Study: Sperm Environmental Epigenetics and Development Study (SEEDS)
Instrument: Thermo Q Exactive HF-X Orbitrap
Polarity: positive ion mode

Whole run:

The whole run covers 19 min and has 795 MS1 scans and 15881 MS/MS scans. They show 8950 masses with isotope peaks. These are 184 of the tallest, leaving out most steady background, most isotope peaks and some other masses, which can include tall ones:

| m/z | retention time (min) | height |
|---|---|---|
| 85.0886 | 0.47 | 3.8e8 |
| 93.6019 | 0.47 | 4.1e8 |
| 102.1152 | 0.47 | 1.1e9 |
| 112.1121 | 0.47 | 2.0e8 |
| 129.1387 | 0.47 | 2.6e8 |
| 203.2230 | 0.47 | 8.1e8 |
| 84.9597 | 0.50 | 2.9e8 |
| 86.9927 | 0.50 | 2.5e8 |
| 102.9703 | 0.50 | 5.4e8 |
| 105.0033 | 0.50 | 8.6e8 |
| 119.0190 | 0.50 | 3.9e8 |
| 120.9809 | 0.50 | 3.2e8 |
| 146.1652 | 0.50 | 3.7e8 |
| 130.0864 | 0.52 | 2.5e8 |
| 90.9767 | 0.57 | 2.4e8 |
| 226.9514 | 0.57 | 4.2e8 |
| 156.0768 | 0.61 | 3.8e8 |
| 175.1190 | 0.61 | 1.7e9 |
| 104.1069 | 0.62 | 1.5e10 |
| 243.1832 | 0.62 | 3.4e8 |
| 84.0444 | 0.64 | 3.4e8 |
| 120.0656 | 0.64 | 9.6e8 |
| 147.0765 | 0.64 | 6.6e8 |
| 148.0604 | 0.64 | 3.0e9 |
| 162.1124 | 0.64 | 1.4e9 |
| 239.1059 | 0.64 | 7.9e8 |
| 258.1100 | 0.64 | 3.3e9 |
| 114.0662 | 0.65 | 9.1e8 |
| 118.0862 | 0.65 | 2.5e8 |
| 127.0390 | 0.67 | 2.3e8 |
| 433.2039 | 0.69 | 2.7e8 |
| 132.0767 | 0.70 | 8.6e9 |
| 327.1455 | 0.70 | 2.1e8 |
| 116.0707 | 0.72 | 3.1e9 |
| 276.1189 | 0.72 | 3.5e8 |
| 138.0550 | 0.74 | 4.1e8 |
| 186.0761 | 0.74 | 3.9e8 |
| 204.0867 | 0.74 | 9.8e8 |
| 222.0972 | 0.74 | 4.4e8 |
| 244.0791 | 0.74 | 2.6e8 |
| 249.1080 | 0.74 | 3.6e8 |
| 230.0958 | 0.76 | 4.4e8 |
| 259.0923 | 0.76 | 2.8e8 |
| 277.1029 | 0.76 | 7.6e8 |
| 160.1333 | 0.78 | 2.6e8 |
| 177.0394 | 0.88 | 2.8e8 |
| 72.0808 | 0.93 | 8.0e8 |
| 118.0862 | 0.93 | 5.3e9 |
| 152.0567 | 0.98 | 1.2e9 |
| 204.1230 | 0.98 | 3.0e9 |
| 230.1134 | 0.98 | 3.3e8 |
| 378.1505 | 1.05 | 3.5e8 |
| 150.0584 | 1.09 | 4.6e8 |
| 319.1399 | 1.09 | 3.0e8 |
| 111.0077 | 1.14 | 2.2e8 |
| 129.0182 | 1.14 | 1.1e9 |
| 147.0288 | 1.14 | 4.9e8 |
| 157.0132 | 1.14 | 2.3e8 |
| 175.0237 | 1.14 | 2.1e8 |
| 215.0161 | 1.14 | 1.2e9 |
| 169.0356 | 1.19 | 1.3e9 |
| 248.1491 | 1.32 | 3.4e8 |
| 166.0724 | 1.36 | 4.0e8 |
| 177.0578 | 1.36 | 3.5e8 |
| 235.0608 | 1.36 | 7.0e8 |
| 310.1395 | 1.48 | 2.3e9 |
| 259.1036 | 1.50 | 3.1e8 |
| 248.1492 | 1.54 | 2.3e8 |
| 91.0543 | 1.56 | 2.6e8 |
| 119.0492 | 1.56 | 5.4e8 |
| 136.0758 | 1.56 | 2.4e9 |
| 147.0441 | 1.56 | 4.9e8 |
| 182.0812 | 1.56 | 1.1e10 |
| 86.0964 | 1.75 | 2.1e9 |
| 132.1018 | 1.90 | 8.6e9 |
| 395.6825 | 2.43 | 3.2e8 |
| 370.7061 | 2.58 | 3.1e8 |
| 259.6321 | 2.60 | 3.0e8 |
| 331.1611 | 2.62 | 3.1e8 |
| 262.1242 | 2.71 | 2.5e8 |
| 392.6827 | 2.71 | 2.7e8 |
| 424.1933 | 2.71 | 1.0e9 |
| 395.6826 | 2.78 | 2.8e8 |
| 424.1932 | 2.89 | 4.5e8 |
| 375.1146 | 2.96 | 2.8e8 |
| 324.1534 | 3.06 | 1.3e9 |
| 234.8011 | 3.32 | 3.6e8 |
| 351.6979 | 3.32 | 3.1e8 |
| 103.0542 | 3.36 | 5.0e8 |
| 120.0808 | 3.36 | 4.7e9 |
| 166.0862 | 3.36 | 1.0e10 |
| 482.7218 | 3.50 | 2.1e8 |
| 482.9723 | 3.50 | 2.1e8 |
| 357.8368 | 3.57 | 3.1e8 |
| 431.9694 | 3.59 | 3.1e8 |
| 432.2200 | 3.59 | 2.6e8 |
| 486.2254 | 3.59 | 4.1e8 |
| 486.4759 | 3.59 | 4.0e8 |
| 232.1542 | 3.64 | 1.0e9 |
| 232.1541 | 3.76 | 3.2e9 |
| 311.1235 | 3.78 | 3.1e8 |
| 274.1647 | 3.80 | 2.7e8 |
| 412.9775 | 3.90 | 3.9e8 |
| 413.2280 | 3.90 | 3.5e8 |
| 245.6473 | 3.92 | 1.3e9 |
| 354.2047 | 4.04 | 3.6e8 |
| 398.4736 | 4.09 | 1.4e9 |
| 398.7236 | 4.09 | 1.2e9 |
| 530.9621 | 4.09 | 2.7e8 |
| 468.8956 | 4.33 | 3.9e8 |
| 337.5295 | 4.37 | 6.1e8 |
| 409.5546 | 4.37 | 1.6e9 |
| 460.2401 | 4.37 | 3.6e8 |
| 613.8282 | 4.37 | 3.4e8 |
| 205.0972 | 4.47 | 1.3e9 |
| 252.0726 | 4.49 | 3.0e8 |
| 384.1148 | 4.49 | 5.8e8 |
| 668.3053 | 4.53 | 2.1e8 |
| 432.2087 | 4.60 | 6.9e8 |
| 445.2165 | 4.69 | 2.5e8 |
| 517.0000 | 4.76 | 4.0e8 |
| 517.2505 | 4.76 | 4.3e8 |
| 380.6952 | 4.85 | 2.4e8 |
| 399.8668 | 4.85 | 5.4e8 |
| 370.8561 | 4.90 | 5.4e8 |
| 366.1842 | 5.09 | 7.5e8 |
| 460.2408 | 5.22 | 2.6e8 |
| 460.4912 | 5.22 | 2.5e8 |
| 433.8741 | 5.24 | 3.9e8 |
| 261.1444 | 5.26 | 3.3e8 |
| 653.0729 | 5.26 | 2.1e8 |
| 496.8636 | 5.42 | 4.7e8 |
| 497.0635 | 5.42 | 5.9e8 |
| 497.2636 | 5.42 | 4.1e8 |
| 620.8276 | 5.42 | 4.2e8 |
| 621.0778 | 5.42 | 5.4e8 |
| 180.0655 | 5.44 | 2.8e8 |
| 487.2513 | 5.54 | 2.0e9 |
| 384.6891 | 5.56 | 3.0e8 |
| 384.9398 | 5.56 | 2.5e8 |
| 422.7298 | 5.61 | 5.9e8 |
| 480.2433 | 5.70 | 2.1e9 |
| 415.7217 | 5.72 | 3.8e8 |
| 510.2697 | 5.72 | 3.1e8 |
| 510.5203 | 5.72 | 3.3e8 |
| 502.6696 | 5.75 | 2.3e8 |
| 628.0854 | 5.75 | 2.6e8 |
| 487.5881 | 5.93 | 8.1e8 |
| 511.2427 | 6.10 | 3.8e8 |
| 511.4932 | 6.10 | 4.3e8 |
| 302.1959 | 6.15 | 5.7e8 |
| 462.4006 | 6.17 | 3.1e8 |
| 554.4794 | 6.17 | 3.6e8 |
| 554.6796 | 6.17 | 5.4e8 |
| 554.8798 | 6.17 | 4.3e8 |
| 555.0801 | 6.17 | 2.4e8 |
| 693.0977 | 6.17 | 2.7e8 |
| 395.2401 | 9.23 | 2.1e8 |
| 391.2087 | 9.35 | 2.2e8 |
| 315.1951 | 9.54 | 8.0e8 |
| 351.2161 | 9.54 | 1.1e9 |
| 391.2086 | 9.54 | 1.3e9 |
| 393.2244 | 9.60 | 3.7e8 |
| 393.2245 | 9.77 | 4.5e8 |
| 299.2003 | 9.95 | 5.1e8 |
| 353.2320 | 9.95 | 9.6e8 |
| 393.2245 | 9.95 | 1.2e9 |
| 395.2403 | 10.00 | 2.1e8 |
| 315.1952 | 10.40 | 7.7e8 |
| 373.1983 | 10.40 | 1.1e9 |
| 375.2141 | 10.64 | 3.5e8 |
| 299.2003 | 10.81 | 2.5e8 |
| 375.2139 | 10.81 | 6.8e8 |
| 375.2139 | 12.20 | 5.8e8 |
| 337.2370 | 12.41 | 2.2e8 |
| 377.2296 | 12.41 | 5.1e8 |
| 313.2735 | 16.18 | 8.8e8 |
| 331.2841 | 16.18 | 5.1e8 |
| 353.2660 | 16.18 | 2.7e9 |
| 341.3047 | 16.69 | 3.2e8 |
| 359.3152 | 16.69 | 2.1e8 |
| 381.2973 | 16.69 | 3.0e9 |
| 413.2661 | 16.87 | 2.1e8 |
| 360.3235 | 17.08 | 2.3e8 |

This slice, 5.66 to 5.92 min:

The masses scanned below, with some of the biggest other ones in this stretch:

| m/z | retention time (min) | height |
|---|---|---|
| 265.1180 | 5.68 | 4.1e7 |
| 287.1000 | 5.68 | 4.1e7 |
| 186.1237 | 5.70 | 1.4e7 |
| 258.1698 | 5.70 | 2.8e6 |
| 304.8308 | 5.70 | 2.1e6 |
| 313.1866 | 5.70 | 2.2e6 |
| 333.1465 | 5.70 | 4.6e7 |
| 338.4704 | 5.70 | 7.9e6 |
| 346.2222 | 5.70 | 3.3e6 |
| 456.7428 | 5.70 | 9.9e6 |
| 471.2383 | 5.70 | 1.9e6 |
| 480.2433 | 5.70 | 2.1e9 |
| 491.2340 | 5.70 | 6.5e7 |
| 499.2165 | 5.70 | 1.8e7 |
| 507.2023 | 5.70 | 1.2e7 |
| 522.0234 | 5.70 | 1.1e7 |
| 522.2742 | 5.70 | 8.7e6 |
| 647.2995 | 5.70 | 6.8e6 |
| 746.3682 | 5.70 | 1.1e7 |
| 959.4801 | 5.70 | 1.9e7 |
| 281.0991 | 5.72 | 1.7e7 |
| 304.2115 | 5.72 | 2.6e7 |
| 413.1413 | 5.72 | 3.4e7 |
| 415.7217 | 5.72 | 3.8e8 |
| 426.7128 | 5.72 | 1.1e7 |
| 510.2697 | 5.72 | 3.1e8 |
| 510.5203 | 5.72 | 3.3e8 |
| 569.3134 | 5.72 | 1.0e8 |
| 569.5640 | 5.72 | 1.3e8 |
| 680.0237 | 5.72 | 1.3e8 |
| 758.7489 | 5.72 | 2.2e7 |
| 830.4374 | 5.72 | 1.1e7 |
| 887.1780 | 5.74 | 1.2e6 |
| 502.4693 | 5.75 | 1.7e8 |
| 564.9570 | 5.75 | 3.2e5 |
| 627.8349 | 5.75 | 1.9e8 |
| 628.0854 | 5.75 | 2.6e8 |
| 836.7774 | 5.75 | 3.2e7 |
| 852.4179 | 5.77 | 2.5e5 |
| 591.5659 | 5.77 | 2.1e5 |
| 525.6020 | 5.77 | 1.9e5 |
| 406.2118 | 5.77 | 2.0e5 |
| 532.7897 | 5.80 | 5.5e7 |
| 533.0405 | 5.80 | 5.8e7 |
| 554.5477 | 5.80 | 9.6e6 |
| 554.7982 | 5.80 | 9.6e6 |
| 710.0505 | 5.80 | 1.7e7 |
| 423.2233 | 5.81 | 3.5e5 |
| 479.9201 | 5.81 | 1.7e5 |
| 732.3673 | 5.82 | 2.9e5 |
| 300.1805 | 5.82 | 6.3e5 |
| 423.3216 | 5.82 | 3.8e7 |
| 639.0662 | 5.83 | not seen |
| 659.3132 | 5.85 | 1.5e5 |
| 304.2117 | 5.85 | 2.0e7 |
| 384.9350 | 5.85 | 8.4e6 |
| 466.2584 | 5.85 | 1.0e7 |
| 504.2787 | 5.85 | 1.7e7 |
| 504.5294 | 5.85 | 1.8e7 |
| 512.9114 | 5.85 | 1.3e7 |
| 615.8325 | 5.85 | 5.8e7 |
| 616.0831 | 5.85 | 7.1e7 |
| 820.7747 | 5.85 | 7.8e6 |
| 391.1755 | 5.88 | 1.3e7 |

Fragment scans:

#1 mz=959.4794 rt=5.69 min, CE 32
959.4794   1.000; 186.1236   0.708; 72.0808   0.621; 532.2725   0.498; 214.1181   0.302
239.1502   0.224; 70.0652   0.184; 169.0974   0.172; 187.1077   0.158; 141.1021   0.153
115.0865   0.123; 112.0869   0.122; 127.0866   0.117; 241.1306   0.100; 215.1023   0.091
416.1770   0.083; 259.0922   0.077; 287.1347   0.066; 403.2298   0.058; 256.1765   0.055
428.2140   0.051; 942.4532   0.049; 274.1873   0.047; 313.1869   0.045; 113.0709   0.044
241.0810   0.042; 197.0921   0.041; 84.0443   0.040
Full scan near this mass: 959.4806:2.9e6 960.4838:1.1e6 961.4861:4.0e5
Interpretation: C39H67N12O16+; most likely C39H66N12O16 as [M+H]+. No structure assigned. (p = 0.91).
Annotated peaks: 959.4794: precursor; 942.4532: C39H64N11O16+ loss of NH3; 274.1873: C11H24N5O3+; 259.0922: C10H15N2O6+; 256.1765: C11H22N5O2+; 239.1502: C11H19N4O2+; 215.1023: C9H15N2O4+; 214.1181: C9H16N3O3+; 197.0921: C9H13N2O3+; 187.1077: C8H15N2O3+; 186.1236: C8H16N3O2+; 169.0974: C8H13N2O2+; 141.1021: C7H13N2O+; 127.0866: C6H11N2O+; 115.0865: C5H11N2O+; 113.0709: C5H9N2O+; 112.0869: C5H10N3+; 84.0443: C4H6NO+; 72.0808: C4H10N+; 70.0652: C4H8N+

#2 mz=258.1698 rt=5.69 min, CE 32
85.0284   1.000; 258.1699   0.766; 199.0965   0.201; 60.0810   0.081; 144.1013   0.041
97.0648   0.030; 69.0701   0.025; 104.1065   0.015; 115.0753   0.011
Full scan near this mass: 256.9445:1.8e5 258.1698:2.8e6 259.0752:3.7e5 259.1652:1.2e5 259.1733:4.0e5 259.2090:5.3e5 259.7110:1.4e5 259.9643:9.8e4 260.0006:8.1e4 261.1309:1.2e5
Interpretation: Lipid: CAR 6:1 (C13H23NO4, [M+H]+).
Annotated peaks: 258.1699: precursor; 199.0965: C10H15O4+ loss of C3H9N; 144.1013: C7H14NO2+ loss of C6H10O2; 85.0284: C4H5O2+ loss of C9H19NO2; 60.0810: C3H10N+ loss of C10H14O4

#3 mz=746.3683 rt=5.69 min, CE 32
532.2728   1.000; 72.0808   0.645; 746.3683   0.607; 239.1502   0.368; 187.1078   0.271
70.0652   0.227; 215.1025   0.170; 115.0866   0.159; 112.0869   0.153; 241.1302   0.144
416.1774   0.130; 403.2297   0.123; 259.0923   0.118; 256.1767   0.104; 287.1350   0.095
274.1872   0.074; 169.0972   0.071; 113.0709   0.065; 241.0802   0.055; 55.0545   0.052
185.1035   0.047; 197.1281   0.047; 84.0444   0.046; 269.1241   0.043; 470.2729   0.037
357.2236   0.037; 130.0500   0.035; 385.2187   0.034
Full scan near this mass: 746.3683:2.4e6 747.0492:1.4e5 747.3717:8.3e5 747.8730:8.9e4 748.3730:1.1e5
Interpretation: C30H52N9O13+; most likely C30H51N9O13 as [M+H]+. No structure assigned. (p = 0.97). Class: Carboxylic acids and derivatives.
Chance of each structure for C30H51N9O13 [M+H]+: CC(C)C(N)C(=O)NC(CC(=O)O)C(=O)NC(C(=O)NC(CCCNC(=N)N)C(=O)NC(CCC(=O)O)C(=O)NC(CCC(=O)O)C(=O)O)C(C)C (in silico) (0.13); something else (0.87)
Annotated peaks: 746.3683: precursor; 287.1350: C11H19N4O5+; 274.1872: C11H24N5O3+; 259.0923: C10H15N2O6+; 256.1767: C11H22N5O2+; 241.1302: C10H17N4O3+; 239.1502: C11H19N4O2+; 215.1025: C9H15N2O4+; 197.1281: C10H17N2O2+; 187.1078: C8H15N2O3+; 185.1035: C7H13N4O2+; 169.0972: C8H13N2O2+; 115.0866: C5H11N2O+; 113.0709: C5H9N2O+; 112.0869: C5H10N3+; 84.0444: C4H6NO+; 72.0808: C4H10N+; 70.0652: C4H8N+; 55.0545: C4H7+

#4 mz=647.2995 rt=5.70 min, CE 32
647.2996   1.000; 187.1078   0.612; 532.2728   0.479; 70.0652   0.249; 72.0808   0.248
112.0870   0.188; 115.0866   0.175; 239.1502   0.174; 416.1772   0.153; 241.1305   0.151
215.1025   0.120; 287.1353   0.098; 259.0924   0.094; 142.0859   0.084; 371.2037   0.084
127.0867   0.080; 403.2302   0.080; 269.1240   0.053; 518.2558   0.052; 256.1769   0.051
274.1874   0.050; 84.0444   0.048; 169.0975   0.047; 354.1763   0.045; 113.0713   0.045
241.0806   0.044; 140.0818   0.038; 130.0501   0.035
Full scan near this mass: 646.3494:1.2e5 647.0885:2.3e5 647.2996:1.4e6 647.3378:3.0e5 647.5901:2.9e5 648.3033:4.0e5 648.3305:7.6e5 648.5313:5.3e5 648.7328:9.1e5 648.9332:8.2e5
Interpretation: C25H43N8O12+; most likely C25H42N8O12 as [M+H]+. No structure assigned. (p = 0.99). Class: Polypeptides.
Chance of each structure for C25H42N8O12 [M+H]+: CC(C)C(NC(=O)C(N)CC(=O)O)C(=O)NC(CCCNC(=N)N)C(=O)NC(CCC(=O)O)C(=O)NC(CCC(=O)O)C(=O)O (in silico) (0.20); something else (0.80)
Annotated peaks: 647.2996: precursor; 532.2728: C21H38N7O9+ loss of C4H5NO3; 518.2558: C20H36N7O9+ loss of C5H7NO3; 287.1353: C11H19N4O5+; 274.1874: C11H24N5O3+; 259.0924: C10H15N2O6+; 256.1769: C11H22N5O2+; 241.1305: C10H17N4O3+; 239.1502: C11H19N4O2+; 215.1025: C9H15N2O4+; 187.1078: C8H15N2O3+; 169.0975: C8H13N2O2+; 142.0859: C7H12NO2+; 140.0818: C6H10N3O+; 130.0501: C5H8NO3+; 127.0867: C6H11N2O+; 115.0866: C5H11N2O+; 113.0713: C5H9N2O+; 112.0870: C5H10N3+; 84.0444: C4H6NO+; 72.0808: C4H10N+; 70.0652: C4H8N+

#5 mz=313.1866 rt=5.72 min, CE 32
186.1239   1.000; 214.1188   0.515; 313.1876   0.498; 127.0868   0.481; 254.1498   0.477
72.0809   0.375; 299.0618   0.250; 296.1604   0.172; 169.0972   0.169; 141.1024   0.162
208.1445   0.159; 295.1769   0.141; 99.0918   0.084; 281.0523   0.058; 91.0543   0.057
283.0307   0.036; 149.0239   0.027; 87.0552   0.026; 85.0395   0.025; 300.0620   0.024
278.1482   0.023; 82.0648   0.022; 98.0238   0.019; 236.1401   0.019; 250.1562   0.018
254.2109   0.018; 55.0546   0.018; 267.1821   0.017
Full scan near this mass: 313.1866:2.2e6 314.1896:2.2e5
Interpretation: Ion formula C14H25N4O4+; adduct and structure open. (p = 0.99).
Annotated peaks: 313.1876: precursor; 296.1604: C14H22N3O4+ loss of NH3; 295.1769: C14H23N4O3+ loss of H2O; 254.1498: C12H20N3O3+ loss of C2H5NO; 214.1188: C9H16N3O3+ loss of C5H9NO; 208.1445: C11H18N3O+ loss of C3H7NO3; 186.1239: C8H16N3O2+ loss of C6H9NO2; 169.0972: C8H13N2O2+ loss of C6H12N2O2; 141.1024: C7H13N2O+ loss of C7H12N2O3; 127.0868: C6H11N2O+ loss of C8H14N2O3; 99.0918: C5H11N2+; 91.0543: C7H7+; 72.0809: C4H10N+

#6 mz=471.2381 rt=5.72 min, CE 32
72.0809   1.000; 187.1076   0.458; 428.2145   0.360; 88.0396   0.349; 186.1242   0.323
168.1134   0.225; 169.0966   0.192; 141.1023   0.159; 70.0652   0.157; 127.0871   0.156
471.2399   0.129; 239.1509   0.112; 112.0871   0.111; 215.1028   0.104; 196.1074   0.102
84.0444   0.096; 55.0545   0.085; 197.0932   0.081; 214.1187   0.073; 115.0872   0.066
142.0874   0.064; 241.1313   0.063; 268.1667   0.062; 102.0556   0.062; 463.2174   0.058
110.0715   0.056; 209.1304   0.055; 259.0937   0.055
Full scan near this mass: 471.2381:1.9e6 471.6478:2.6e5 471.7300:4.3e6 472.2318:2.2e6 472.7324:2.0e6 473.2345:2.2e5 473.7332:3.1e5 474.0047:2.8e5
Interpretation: Low-mass fragments fit 168.1134 C8H14N3O+, 141.1023 C7H13N2O+, 127.0871 C6H11N2O+, 115.0872 C5H11N2O+, 112.0871 C5H10N3+, 110.0715 C5H8N3+, 102.0556 C4H8NO2+, 88.0396 C3H6NO2+, 84.0444 C4H6NO+, 72.0809 C4H10N+, 70.0652 C4H8N+, 55.0545 C4H7+. Often a marker: 70.0652 (proline immonium); isomers are possible. The spectrum may be mixed.

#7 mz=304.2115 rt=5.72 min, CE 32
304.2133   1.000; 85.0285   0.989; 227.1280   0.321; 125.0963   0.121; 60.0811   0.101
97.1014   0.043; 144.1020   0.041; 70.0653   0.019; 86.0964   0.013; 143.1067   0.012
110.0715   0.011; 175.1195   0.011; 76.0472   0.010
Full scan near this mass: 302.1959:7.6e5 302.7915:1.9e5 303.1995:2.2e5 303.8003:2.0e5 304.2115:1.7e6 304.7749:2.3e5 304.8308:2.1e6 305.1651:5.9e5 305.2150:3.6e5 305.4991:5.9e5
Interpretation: [M+H]+ of CAR 8:0;O, C15H29NO5. (p = 0.92).
Annotated peaks: 304.2133: precursor; 227.1280: C12H19O4+; 144.1020: C7H14NO2+ loss of C8H16O3; 125.0963: C8H13O+ loss of C7H17NO4; 97.1014: C7H13+; 85.0285: C4H5O2+; 60.0811: C3H10N+

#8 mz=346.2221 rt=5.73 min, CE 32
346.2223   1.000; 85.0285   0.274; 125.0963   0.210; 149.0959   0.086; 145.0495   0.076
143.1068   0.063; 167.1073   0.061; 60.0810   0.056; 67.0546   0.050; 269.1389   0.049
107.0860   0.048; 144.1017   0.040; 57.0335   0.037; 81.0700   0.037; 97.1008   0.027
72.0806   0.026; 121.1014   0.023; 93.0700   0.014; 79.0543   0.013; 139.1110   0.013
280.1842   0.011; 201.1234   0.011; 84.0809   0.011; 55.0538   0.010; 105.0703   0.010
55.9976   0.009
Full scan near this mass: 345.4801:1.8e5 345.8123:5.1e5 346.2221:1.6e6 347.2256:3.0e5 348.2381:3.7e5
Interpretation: Fragments are those of a acylcarnitine. Mass fits CAR 10:1;O2, C17H31NO6, as [M+H]+. The places of the oxygens and of any double bond are not determined.
Annotated peaks: 346.2223: precursor; 269.1389: C14H21O5+; 167.1073: C10H15O2+ loss of C7H17NO4; 149.0959: C10H13O+; 145.0495: C6H9O4+; 144.1017: C7H14NO2+; 143.1068: C8H15O2+; 139.1110: C9H15O+; 125.0963: C8H13O+; 121.1014: C9H13+; 107.0860: C8H11+; 97.1008: C7H13+; 93.0700: C7H9+; 85.0285: C4H5O2+; 81.0700: C6H9+; 79.0543: C6H7+; 72.0806: C4H10N+; 67.0546: C5H7+; 60.0810: C3H10N+; 57.0335: C3H5O+

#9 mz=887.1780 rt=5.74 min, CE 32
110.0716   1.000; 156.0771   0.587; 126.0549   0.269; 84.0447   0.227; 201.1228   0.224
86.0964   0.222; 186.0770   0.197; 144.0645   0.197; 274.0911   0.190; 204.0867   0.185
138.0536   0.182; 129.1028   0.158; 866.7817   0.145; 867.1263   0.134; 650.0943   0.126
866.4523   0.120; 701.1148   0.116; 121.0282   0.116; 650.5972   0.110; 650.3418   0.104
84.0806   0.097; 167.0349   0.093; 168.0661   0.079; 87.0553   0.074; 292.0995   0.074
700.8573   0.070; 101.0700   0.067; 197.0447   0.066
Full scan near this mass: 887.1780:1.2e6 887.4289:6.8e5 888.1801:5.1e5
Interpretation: Low-mass fragments fit 168.0661 C8H10NO3+, 156.0771 C6H10N3O2+, 129.1028 C6H13N2O+, 126.0549 C6H8NO2+, 110.0716 C5H8N3+, 87.0553 C3H7N2O+, 86.0964 C5H12N+, 84.0806 C5H10N+, 84.0447 C4H6NO+. Often a marker: 110.0716 (histidine immonium), 86.0964 (leucine or isoleucine immonium), 84.0447 (glutamate or glutamine fragment); isomers are possible.

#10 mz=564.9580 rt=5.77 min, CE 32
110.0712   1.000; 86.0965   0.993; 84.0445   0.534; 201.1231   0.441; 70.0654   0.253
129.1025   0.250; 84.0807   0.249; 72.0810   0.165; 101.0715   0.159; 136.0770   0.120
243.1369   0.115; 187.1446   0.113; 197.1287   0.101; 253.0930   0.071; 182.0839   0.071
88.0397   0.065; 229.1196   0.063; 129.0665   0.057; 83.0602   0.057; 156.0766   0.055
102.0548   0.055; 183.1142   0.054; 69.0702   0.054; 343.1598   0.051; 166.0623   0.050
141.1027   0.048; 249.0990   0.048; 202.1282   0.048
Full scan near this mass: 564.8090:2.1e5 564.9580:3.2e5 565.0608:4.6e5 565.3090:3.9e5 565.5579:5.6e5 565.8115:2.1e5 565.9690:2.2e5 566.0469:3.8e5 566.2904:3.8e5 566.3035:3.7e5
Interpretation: Low-mass fragments fit 156.0766 C6H10N3O2+, 129.1025 C6H13N2O+, 129.0665 C5H9N2O2+, 110.0712 C5H8N3+, 102.0548 C4H8NO2+, 101.0715 C4H9N2O+, 88.0397 C3H6NO2+, 86.0965 C5H12N+, 84.0807 C5H10N+, 84.0445 C4H6NO+, 83.0602 C4H7N2+, 72.0810 C4H10N+, 70.0654 C4H8N+, 69.0702 C5H9+. Often a marker: 110.0712 (histidine immonium), 86.0965 (leucine or isoleucine immonium), 84.0807 (lysine or pipecolate immonium); isomers are possible. The spectrum may be mixed.

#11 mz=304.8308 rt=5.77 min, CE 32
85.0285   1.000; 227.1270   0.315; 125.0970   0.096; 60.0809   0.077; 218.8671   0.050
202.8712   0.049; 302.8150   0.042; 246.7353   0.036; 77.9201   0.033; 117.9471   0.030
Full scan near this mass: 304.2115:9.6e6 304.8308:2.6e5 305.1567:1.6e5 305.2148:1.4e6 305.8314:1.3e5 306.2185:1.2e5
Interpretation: Low-mass fragments fit 85.0285 C4H5O2+, 60.0809 C3H10N+. Often a marker: 85.0285 (the acylcarnitine marker); isomers are possible. The spectrum may be mixed.

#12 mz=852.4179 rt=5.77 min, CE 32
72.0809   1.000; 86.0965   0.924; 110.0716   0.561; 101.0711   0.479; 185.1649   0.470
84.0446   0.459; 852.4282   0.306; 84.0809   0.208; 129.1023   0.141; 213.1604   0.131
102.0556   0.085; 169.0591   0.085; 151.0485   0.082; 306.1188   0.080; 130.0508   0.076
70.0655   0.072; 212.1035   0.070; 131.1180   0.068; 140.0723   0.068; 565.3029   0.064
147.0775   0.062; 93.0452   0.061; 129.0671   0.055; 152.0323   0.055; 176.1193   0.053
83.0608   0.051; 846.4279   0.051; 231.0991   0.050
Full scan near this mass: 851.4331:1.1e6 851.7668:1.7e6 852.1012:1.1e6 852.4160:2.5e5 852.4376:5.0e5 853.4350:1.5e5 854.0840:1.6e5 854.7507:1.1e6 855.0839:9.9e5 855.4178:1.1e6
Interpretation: C34H59N11NaO13+; most likely C34H59N11O13 as [M+Na]+. No structure assigned. This ion alone may not settle the call. (p = 0.85) The spectrum may be mixed.
Annotated peaks: 852.4282: precursor; 213.1604: C11H21N2O2+; 212.1035: C9H14N3O3+; 185.1649: C10H21N2O+; 147.0775: C8H12NaO+; 131.1180: C6H15N2O+; 130.0508: C5H8NO3+; 129.1023: C6H13N2O+; 110.0716: C5H8N3+; 102.0556: C4H8NO2+; 101.0711: C4H9N2O+; 93.0452: C5H5N2+; 86.0965: C5H12N+; 84.0809: C5H10N+; 84.0446: C4H6NO+; 83.0608: C4H7N2+; 72.0809: C4H10N+; 70.0655: C4H8N+

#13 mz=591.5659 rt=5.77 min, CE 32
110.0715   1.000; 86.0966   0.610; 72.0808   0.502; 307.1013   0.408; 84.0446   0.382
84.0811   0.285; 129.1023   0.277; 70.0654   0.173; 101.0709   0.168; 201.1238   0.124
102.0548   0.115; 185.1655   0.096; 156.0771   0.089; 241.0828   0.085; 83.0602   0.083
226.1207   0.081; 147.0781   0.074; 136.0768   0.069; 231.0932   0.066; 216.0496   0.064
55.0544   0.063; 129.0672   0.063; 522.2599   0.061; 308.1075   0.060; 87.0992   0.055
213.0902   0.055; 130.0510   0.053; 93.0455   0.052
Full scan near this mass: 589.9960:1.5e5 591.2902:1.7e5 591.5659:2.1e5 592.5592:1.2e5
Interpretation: Low-mass fragments fit 156.0771 C6H10N3O2+, 129.1023 C6H13N2O+, 110.0715 C5H8N3+, 102.0548 C4H8NO2+, 101.0709 C4H9N2O+, 86.0966 C5H12N+, 84.0811 C5H10N+, 84.0446 C4H6NO+, 83.0602 C4H7N2+, 72.0808 C4H10N+, 70.0654 C4H8N+, 55.0544 C4H7+. Often a marker: 110.0715 (histidine immonium), 86.0966 (leucine or isoleucine immonium), 84.0811 (lysine or pipecolate immonium); isomers are possible.

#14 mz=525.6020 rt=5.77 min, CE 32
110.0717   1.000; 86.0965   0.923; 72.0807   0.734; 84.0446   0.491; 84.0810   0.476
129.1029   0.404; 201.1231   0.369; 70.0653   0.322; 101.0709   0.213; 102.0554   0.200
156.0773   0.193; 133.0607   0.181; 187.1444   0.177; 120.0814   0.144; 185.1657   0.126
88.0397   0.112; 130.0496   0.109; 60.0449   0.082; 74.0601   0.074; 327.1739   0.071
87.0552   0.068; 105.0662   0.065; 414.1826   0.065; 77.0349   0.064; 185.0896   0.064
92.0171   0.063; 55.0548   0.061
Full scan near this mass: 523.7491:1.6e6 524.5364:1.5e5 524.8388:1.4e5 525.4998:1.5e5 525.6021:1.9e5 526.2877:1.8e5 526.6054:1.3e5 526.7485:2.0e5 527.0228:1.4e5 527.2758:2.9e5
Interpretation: Low-mass fragments fit 130.0496 C5H8NO3+, 129.1029 C6H13N2O+, 120.0814 C8H10N+, 110.0717 C5H8N3+, 105.0662 C3H9N2O2+, 102.0554 C4H8NO2+, 101.0709 C4H9N2O+, 88.0397 C3H6NO2+, 87.0552 C3H7N2O+, 86.0965 C5H12N+, 84.0810 C5H10N+, 84.0446 C4H6NO+, 74.0601 C3H8NO+, 72.0807 C4H10N+, 70.0653 C4H8N+, 60.0449 C2H6NO+, 55.0548 C4H7+. Often a marker: 110.0717 (histidine immonium), 86.0965 (leucine or isoleucine immonium), 84.0810 (lysine or pipecolate immonium); isomers are possible. The spectrum may be mixed.

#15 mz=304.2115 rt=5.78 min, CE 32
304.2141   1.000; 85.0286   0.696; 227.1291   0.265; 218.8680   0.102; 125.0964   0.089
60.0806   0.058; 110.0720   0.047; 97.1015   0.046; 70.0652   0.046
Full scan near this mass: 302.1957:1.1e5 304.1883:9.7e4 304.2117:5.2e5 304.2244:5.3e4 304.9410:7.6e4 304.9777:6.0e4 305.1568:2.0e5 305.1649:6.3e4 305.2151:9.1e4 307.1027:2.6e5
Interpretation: Lipid: CAR 8:0;O (C15H29NO5, [M+H]+).
Annotated peaks: 304.2141: precursor; 125.0964: C8H13O+ loss of C7H17NO4; 97.1015: C7H13+; 85.0286: C4H5O2+; 70.0652: C4H8N+; 60.0806: C3H10N+

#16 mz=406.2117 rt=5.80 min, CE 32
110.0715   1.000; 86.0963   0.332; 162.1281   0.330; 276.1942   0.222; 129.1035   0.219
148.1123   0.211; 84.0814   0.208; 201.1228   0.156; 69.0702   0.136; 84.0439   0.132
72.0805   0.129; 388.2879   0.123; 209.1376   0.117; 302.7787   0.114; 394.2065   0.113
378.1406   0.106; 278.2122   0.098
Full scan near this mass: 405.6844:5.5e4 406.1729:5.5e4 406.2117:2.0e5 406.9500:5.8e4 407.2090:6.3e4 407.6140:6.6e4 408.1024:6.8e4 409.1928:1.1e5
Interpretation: Low-mass fragments fit 162.1281 C11H16N+, 148.1123 C10H14N+, 110.0715 C5H8N3+, 86.0963 C5H12N+, 84.0814 C5H10N+, 84.0439 C4H6NO+, 72.0805 C4H10N+, 69.0702 C5H9+. Often a marker: 110.0715 (histidine immonium), 86.0963 (leucine or isoleucine immonium), 84.0814 (lysine or pipecolate immonium); isomers are possible.

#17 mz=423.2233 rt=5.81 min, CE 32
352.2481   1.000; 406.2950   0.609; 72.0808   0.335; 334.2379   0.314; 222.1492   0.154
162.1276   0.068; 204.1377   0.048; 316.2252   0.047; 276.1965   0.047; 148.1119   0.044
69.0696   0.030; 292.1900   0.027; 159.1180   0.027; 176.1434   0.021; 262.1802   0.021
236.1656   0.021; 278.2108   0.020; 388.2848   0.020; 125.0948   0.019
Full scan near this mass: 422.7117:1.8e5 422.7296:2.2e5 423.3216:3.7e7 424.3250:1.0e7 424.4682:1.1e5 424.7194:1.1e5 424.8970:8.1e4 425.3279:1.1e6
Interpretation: Ion formula C20H31N4O6+; adduct and structure open. A better scan would help confirm this. The spectrum may be mixed.

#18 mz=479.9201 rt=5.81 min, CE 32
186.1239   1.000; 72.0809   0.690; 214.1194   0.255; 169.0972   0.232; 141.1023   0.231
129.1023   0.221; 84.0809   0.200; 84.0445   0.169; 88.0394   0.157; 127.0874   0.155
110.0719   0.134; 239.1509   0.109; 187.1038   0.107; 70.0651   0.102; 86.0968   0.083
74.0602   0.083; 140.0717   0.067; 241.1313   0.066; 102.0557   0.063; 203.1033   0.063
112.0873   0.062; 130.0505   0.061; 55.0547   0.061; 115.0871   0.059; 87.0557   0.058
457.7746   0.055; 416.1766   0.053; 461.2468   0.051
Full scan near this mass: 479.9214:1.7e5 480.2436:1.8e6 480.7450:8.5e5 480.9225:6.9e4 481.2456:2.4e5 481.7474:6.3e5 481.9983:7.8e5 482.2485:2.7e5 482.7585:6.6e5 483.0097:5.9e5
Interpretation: Low-mass fragments fit 169.0972 C8H13N2O2+, 141.1023 C7H13N2O+, 130.0505 C5H8NO3+, 129.1023 C6H13N2O+, 115.0871 C5H11N2O+, 112.0873 C5H10N3+, 88.0394 C3H6NO2+, 87.0557 C3H7N2O+, 86.0968 C5H12N+, 84.0809 C5H10N+, 84.0445 C4H6NO+, 74.0602 C3H8NO+, 72.0809 C4H10N+, 70.0651 C4H8N+, 55.0547 C4H7+. Often a marker: 84.0809 (lysine or pipecolate immonium), 84.0445 (glutamate or glutamine fragment); isomers are possible. The spectrum may be mixed.

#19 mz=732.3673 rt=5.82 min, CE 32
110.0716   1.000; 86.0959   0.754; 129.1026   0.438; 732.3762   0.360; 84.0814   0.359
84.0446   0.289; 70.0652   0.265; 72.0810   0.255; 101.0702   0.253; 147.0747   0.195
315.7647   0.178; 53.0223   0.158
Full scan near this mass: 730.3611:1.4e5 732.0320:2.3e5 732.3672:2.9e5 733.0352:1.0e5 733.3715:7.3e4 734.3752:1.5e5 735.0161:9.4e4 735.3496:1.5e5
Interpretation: Low-mass fragments fit 129.1026 C6H13N2O+, 110.0716 C5H8N3+, 86.0959 C5H12N+, 84.0814 C5H10N+, 84.0446 C4H6NO+, 72.0810 C4H10N+, 70.0652 C4H8N+. Often a marker: 110.0716 (histidine immonium), 86.0959 (leucine or isoleucine immonium), 84.0814 (lysine or pipecolate immonium); isomers are possible. The spectrum may be mixed.

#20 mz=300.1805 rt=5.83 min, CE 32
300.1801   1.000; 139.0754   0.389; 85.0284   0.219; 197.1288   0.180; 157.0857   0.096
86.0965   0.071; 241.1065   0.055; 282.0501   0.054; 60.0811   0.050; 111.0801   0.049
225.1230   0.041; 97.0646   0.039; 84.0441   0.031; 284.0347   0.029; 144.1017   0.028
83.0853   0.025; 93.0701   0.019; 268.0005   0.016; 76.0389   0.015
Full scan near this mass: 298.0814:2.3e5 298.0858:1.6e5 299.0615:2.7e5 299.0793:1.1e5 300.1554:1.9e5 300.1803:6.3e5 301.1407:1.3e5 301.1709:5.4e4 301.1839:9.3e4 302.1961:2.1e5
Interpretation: Lipid: CAR 8:2;O (C15H25NO5, [M+H]+).
Annotated peaks: 300.1801: precursor; 241.1065: C12H17O5+ loss of C3H9N; 157.0857: C8H13O3+ loss of C7H13NO2; 144.1017: C7H14NO2+ loss of C8H12O3; 139.0754: C8H11O2+ loss of C7H15NO3; 111.0801: C7H11O+ loss of C8H15NO4; 97.0646: C6H9O+; 93.0701: C7H9+; 86.0965: C5H12N+; 85.0284: C4H5O2+; 84.0441: C4H6NO+; 83.0853: C6H11+; 60.0811: C3H10N+

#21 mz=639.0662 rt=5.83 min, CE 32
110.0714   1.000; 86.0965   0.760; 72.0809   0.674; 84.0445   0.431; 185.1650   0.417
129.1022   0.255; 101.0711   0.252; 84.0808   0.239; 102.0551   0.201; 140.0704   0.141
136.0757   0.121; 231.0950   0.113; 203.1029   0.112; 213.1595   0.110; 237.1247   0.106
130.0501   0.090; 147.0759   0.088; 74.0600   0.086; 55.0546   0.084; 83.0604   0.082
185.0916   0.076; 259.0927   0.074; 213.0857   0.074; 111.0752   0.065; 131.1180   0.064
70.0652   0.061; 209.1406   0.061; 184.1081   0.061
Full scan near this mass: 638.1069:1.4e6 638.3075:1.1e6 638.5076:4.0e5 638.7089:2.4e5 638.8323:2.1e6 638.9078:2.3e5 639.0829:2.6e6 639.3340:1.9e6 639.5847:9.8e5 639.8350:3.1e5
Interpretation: Low-mass fragments fit 140.0704 C7H10NO2+, 136.0757 C8H10NO+, 131.1180 C6H15N2O+, 130.0501 C5H8NO3+, 129.1022 C6H13N2O+, 110.0714 C5H8N3+, 102.0551 C4H8NO2+, 101.0711 C4H9N2O+, 86.0965 C5H12N+, 84.0808 C5H10N+, 84.0445 C4H6NO+, 83.0604 C4H7N2+, 74.0600 C3H8NO+, 72.0809 C4H10N+, 70.0652 C4H8N+, 55.0546 C4H7+. Often a marker: 110.0714 (histidine immonium), 86.0965 (leucine or isoleucine immonium), 84.0808 (lysine or pipecolate immonium); isomers are possible. Ranked ion formulas (unconfirmed): C16H24N4O21P+ 0.11.

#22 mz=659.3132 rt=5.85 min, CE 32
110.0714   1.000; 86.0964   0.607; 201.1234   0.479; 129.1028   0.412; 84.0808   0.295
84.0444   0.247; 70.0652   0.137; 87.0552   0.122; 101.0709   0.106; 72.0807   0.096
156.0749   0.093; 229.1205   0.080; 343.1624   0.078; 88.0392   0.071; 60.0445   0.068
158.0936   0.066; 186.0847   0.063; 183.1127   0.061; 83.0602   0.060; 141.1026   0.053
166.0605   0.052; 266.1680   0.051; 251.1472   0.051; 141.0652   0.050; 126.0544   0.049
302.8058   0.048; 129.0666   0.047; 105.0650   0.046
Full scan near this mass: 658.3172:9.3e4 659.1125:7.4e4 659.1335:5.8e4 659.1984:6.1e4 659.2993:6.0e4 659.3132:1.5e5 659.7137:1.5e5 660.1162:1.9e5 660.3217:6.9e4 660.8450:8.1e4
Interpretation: Low-mass fragments fit 141.1026 C7H13N2O+, 129.1028 C6H13N2O+, 110.0714 C5H8N3+, 101.0709 C4H9N2O+, 88.0392 C3H6NO2+, 87.0552 C3H7N2O+, 86.0964 C5H12N+, 84.0808 C5H10N+, 84.0444 C4H6NO+, 83.0602 C4H7N2+, 72.0807 C4H10N+, 70.0652 C4H8N+, 60.0445 C2H6NO+. Often a marker: 110.0714 (histidine immonium), 86.0964 (leucine or isoleucine immonium), 84.0808 (lysine or pipecolate immonium); isomers are possible. Ranked ion formulas (unconfirmed): C29H47N4O13+ 0.32. The spectrum may be mixed.

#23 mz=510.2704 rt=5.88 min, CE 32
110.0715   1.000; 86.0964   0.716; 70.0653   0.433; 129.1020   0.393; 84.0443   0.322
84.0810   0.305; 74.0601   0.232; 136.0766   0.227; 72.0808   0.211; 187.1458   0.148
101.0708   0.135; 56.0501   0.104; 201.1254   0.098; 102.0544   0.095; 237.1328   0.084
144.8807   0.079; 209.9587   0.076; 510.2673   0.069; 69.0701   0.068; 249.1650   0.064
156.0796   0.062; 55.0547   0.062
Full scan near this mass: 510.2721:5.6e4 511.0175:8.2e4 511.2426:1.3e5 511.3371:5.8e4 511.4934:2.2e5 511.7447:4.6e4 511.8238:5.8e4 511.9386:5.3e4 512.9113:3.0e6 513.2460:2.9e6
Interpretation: Low-mass fragments fit 129.1020 C6H13N2O+, 110.0715 C5H8N3+, 101.0708 C4H9N2O+, 86.0964 C5H12N+, 84.0810 C5H10N+, 84.0443 C4H6NO+, 74.0601 C3H8NO+, 72.0808 C4H10N+, 70.0653 C4H8N+, 69.0701 C5H9+, 56.0501 C3H6N+, 55.0547 C4H7+. Often a marker: 110.0715 (histidine immonium), 86.0964 (leucine or isoleucine immonium), 84.0810 (lysine or pipecolate immonium); isomers are possible. The spectrum may be mixed.

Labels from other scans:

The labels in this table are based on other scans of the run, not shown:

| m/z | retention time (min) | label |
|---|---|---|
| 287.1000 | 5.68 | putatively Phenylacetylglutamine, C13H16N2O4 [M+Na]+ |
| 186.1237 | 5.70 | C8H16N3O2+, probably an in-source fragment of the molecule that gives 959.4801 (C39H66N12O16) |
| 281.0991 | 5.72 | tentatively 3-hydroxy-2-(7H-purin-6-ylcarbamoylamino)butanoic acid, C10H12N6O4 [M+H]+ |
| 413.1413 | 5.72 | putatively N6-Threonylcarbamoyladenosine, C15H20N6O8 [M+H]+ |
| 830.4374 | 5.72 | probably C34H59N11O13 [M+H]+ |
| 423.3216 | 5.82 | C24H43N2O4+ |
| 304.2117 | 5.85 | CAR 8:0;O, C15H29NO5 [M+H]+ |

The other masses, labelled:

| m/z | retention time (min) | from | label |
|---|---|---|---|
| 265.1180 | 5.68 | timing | probably [M+H]+ of the molecule that gives 287.1000 (putatively Phenylacetylglutamine) |
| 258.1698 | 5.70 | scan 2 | CAR 6:1, C13H23NO4 [M+H]+ |
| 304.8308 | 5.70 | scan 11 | no label |
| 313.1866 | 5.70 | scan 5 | C14H25N4O4+ |
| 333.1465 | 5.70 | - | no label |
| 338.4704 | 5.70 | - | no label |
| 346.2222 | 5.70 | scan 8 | CAR 10:1;O2, C17H31NO6 [M+H]+ |
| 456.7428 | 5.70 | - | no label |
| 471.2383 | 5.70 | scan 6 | no label |
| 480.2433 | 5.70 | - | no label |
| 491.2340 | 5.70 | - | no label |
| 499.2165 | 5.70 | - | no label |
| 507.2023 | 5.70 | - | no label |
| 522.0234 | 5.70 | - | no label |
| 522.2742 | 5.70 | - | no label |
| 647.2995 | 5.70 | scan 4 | probably C25H42N8O12 [M+H]+ |
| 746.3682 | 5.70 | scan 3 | probably C30H51N9O13 [M+H]+ |
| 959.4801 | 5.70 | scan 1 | probably C39H66N12O16 [M+H]+ |
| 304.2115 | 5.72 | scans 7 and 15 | CAR 8:0;O, C15H29NO5 [M+H]+ |
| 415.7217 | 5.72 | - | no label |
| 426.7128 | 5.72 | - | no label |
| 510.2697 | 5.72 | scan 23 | no label |
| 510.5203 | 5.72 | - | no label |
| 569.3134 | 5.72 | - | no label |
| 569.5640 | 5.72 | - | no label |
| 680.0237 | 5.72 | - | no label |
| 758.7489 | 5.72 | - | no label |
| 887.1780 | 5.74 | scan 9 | no label |
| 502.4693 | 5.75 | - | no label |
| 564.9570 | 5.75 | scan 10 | no label |
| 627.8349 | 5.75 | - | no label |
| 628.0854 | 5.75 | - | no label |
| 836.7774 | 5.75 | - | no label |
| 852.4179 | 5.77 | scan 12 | probably C34H59N11O13 [M+Na]+ (the spectrum may be mixed) |
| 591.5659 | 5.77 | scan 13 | no label |
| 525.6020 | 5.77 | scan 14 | no label |
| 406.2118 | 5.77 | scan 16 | no label |
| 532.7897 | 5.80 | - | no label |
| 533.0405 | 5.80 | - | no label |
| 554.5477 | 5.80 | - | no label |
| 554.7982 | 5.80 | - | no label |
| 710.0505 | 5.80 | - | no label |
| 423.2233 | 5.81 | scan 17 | probably C20H31N4O6+ (the spectrum may be mixed) |
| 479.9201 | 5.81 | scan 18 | no label |
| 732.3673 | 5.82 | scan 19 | no label |
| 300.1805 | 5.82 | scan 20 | CAR 8:2;O, C15H25NO5 [M+H]+ |
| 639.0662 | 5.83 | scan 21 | no label |
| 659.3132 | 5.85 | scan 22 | no label |
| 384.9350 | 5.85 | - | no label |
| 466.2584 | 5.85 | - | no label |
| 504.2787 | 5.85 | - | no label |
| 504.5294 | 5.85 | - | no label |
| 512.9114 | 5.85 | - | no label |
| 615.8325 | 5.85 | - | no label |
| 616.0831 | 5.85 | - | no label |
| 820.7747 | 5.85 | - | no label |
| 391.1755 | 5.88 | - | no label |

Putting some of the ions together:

- At 5.68 min, 2 masses probably come from one molecule, putatively Phenylacetylglutamine (C13H16N2O4): 287.1000 [M+Na]+ and 265.1180 [M+H]+.
- At 5.70 min, 2 masses probably come from one molecule, C39H66N12O16: 959.4801 [M+H]+ and 186.1237 fragment.